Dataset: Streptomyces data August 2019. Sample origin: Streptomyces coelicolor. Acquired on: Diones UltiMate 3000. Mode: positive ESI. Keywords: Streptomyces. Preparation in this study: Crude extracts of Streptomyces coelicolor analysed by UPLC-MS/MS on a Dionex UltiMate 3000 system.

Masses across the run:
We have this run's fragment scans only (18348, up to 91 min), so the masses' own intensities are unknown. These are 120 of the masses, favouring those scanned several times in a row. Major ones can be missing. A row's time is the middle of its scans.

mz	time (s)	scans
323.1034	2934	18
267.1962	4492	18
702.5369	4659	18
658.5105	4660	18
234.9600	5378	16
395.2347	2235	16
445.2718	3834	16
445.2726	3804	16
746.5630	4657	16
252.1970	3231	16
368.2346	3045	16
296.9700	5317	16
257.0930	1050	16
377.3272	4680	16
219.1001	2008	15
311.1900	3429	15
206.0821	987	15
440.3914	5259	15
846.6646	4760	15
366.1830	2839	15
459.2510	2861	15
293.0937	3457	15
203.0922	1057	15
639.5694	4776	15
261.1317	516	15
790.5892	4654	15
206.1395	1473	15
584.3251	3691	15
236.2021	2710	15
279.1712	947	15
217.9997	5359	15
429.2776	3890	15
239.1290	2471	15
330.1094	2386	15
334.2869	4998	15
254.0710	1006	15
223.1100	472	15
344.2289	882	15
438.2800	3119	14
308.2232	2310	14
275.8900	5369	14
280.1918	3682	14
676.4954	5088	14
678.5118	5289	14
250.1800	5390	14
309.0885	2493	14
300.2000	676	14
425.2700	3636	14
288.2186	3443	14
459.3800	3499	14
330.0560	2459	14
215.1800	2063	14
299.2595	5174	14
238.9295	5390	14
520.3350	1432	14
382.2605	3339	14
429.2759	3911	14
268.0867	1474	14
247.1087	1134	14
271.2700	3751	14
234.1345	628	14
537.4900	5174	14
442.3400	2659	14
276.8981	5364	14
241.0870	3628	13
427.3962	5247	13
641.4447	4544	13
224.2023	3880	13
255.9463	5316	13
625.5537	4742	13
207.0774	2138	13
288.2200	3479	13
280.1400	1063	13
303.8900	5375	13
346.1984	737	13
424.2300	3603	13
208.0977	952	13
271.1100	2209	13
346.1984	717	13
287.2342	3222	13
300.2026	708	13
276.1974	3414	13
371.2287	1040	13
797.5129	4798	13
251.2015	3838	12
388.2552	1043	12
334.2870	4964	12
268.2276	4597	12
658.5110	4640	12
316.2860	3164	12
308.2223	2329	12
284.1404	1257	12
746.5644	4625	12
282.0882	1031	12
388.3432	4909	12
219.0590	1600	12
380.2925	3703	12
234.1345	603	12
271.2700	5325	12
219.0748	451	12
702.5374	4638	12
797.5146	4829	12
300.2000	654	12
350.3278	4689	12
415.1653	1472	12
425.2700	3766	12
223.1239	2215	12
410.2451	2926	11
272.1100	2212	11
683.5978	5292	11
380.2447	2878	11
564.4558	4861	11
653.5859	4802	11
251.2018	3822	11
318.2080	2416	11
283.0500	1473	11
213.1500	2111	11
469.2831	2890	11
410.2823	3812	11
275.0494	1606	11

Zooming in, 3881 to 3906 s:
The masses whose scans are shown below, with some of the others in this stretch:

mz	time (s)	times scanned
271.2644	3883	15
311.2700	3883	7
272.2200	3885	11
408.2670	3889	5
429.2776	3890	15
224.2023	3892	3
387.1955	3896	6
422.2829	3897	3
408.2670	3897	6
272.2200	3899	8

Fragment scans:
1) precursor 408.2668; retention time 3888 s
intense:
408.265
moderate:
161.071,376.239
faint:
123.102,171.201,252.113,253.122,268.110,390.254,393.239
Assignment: Tentative composition C25H34N3O2+. This scan alone may not settle the call.

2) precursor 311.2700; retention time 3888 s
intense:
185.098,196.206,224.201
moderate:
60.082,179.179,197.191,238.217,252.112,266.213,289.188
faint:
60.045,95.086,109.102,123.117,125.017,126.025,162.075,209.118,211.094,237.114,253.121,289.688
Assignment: Mass differences fit C2H7N to 266.213. By mass alone: 95.086 C7H11+, 60.082 C3H10N+.

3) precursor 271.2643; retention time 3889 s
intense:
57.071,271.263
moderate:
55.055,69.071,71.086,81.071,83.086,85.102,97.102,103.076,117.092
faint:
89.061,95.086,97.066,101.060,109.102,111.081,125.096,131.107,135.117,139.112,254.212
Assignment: By mass alone: 131.107 C7H15O2+, 117.092 C6H13O2+, 103.076 C5H11O2+, 101.060 C5H9O2+, 97.102 C7H13+, 89.061 C4H9O2+, 85.102 C6H13+, 83.086 C6H11+, 71.086 C5H11+, 69.071 C5H9+, 55.055 C4H7+.

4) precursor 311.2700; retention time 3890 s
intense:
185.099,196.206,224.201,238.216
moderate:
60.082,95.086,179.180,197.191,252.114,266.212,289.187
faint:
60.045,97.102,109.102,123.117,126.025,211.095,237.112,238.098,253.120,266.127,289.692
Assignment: Mass differences fit C2H7N to 266.212. By mass alone: 95.086 C7H11+, 60.082 C3H10N+.

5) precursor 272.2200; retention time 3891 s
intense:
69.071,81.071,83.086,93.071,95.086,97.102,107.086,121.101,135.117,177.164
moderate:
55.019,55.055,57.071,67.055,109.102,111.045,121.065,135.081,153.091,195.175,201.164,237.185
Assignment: By mass alone: 69.071 C5H9+, 67.055 C5H7+.

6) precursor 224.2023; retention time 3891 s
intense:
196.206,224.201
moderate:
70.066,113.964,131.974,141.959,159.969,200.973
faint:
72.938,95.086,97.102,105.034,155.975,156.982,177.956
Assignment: Composition C14H26NO+; not identified further. This scan alone may not settle the call.
Annotated peaks:
224.201 C14H26NO+ precursor
196.206 C13H26N+ (loss of CO)
70.066 C4H8N+

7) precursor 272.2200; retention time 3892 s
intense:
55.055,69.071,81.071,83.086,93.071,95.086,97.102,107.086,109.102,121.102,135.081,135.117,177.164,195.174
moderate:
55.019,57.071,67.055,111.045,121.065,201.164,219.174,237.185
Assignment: By mass alone: 69.071 C5H9+, 67.055 C5H7+.

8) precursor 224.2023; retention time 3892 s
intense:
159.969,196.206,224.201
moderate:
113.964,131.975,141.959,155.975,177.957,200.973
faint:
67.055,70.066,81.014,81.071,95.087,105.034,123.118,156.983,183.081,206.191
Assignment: Composition C14H26NO+; not identified further. This scan alone may not settle the call.

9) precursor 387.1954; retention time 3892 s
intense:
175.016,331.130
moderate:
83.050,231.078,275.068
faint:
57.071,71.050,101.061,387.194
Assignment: Tentative composition C21H27N2O5+.
Annotated peaks:
387.194 C21H27N2O5+ precursor
331.130 C17H19N2O5+ (loss of C4H8)
275.068 C13H11N2O5+
231.078 C12H11N2O3+
101.061 C5H9O2+
83.050 C5H7O+

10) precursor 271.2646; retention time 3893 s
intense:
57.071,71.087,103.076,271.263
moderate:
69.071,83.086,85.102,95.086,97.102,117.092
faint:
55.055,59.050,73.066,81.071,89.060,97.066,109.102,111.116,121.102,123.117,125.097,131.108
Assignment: By mass alone: 131.108 C7H15O2+, 117.092 C6H13O2+, 103.076 C5H11O2+, 97.102 C7H13+, 89.060 C4H9O2+, 85.102 C6H13+, 83.086 C6H11+, 73.066 C4H9O+, 71.087 C5H11+, 69.071 C5H9+, 55.055 C4H7+.

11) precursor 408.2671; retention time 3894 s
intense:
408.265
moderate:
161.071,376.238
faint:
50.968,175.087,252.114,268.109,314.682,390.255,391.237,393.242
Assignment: Ion C25H34N3O2+, likely [M+H]+ of C25H33N3O2; structure open.
Structure candidates for C25H33N3O2 [M+H]+, most likely first:
Premarineosin A, COC1=CC(c2ccc[nH]2)=NC12OC(C)CC1CCCCCCCc3ccc([nH]3)C12: 21%
COC1=CC(c2ccc[nH]2)=NC1=Cc1ccc(CCCCCCCCCC(C)=O)[nH]1: 6%
CCCCC1CCCCC(O)Cc2cc1c(C=C1N=C(c3ccc[nH]3)C=C1OC)[nH]2 (in silico): 3%
not listed: 70%
Annotated peaks:
408.265 C25H34N3O2+ precursor
393.242 C24H31N3O2+•
390.255 C25H32N3O+ (loss of H2O)
268.109 C15H14N3O2+
252.114 C15H14N3O+
175.087 C10H11N2O+
161.071 C9H9N2O+

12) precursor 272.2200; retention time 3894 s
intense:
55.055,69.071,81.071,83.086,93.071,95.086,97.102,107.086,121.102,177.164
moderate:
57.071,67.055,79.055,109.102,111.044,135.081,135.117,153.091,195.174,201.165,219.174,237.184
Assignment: Mass differences fit H2O + NH3 to 237.184. By mass alone: 69.071 C5H9+, 67.055 C5H7+.

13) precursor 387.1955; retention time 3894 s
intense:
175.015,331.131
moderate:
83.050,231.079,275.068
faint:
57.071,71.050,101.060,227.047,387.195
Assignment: Tentative composition C21H27N2O5+.
Annotated peaks:
387.195 C21H27N2O5+ precursor
331.131 C17H19N2O5+ (loss of C4H8)
275.068 C13H11N2O5+
231.079 C12H11N2O3+
101.060 C5H9O2+
83.050 C5H7O+
71.050 C4H7O+
57.071 C4H9+

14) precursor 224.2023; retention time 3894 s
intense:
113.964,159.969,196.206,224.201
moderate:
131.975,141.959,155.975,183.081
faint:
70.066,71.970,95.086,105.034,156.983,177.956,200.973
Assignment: Reads as inorganic or metal-containing ion.

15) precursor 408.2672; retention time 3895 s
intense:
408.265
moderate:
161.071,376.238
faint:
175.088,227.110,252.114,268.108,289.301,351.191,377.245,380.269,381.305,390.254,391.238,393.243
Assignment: Ion C25H34N3O2+, likely [M+H]+ of C25H33N3O2; structure open.

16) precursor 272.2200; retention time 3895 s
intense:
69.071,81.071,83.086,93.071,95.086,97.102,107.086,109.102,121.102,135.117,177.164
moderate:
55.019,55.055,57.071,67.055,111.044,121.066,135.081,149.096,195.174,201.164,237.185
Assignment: By mass alone: 69.071 C5H9+, 67.055 C5H7+.

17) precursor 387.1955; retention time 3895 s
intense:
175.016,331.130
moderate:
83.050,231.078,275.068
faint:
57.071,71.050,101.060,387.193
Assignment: Tentative composition C21H27N2O5+.
Annotated peaks:
387.193 C21H27N2O5+ precursor
331.130 C17H19N2O5+ (loss of C4H8)
275.068 C13H11N2O5+
231.078 C12H11N2O3+
101.060 C5H9O2+
83.050 C5H7O+
71.050 C4H7O+
57.071 C4H9+

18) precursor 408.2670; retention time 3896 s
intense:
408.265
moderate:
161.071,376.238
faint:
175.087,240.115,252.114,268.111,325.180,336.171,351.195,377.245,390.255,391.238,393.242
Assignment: Ion C25H34N3O2+, likely [M+H]+ of C25H33N3O2; structure open.
Structure candidates for C25H33N3O2 [M+H]+, most likely first:
Premarineosin A, COC1=CC(c2ccc[nH]2)=NC12OC(C)CC1CCCCCCCc3ccc([nH]3)C12: 21%
COC1=CC(c2ccc[nH]2)=NC1=Cc1ccc(CCCCCCCCCC(C)=O)[nH]1: 6%
CCCCC1CCCCC(O)Cc2cc1c(C=C1N=C(c3ccc[nH]3)C=C1OC)[nH]2 (in silico): 3%
not listed: 70%
Annotated peaks:
408.265 C25H34N3O2+ precursor
393.242 C24H31N3O2+•
390.255 C25H32N3O+ (loss of H2O)
252.114 C15H14N3O+
161.071 C9H9N2O+

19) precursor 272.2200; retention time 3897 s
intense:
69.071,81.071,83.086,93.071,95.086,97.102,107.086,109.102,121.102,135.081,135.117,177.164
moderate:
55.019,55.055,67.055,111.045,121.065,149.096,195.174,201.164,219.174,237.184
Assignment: By mass alone: 69.071 C5H9+, 67.055 C5H7+.

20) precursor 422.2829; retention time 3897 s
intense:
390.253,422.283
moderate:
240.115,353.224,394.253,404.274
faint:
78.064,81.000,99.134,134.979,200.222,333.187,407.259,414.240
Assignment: Mass differences fit H2O to 404.274, C2H4 to 394.253.

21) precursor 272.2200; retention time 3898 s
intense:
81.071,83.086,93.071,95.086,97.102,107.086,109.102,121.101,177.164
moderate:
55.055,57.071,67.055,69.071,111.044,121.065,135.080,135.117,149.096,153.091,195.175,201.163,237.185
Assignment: By mass alone: 69.071 C5H9+, 67.055 C5H7+.

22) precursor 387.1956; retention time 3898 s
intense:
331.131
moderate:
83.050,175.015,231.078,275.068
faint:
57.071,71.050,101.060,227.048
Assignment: Tentative composition C21H27N2O5+.
Annotated peaks:
331.131 C17H19N2O5+ (loss of C4H8)
275.068 C13H11N2O5+
231.078 C12H11N2O3+
101.060 C5H9O2+
83.050 C5H7O+
71.050 C4H7O+
57.071 C4H9+

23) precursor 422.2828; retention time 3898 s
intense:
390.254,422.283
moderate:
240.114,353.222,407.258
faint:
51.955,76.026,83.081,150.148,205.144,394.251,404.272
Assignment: Mass differences fit H2O to 404.272, C2H4 to 394.251.

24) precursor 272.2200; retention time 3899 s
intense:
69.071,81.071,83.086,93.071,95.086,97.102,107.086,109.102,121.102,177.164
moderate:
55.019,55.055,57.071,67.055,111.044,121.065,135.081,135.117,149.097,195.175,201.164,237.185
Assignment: By mass alone: 69.071 C5H9+, 67.055 C5H7+.

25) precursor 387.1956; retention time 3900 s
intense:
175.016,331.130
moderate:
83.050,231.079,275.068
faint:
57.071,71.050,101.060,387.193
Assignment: Tentative composition C21H27N2O5+.
Annotated peaks:
387.193 C21H27N2O5+ precursor
331.130 C17H19N2O5+ (loss of C4H8)
275.068 C13H11N2O5+
231.079 C12H11N2O3+
83.050 C5H7O+

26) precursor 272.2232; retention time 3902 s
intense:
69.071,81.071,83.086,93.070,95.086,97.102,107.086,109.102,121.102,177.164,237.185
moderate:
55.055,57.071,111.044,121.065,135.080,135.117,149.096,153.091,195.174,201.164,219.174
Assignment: Ion C15H30NO3+, likely [M+NH4]+ of C15H26O3; structure open.
Annotated peaks:
149.096 C10H13O+
135.117 C10H15+
121.102 C9H13+
121.065 C8H9O+
111.044 C6H7O2+
109.102 C8H13+
107.086 C8H11+
97.102 C7H13+
95.086 C7H11+
93.070 C7H9+
83.086 C6H11+
81.071 C6H9+
69.071 C5H9+
57.071 C4H9+
55.055 C4H7+

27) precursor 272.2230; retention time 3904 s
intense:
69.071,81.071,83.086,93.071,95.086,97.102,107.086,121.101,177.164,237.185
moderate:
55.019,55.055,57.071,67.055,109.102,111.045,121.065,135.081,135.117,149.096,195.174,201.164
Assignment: Ion C15H30NO3+, likely [M+NH4]+ of C15H26O3; structure open.
Annotated peaks:
149.096 C10H13O+
135.117 C10H15+
135.081 C9H11O+
121.101 C9H13+
121.065 C8H9O+
111.045 C6H7O2+
109.102 C8H13+
107.086 C8H11+
97.102 C7H13+
95.086 C7H11+
93.071 C7H9+
83.086 C6H11+
81.071 C6H9+
69.071 C5H9+
67.055 C5H7+
57.071 C4H9+
55.055 C4H7+
55.019 C3H3O+

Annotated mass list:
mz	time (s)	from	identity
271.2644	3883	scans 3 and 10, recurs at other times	unknown (perhaps background, or a peak's tail)
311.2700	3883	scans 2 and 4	unknown
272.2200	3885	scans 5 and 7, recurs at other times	unknown (perhaps background, or a peak's tail)
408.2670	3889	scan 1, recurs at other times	tentatively C25H34N3O2+ (perhaps background, or a peak's tail)
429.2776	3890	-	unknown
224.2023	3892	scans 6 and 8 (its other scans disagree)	probably C14H26NO+
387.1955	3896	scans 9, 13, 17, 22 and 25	tentatively C21H27N2O5+
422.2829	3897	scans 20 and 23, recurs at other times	unknown (perhaps background, or a peak's tail)
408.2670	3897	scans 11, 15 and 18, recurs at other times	probably C25H33N3O2 [M+H]+ (perhaps background, or a peak's tail)
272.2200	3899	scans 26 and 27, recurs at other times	probably C15H26O3 [M+NH4]+ (perhaps background, or a peak's tail)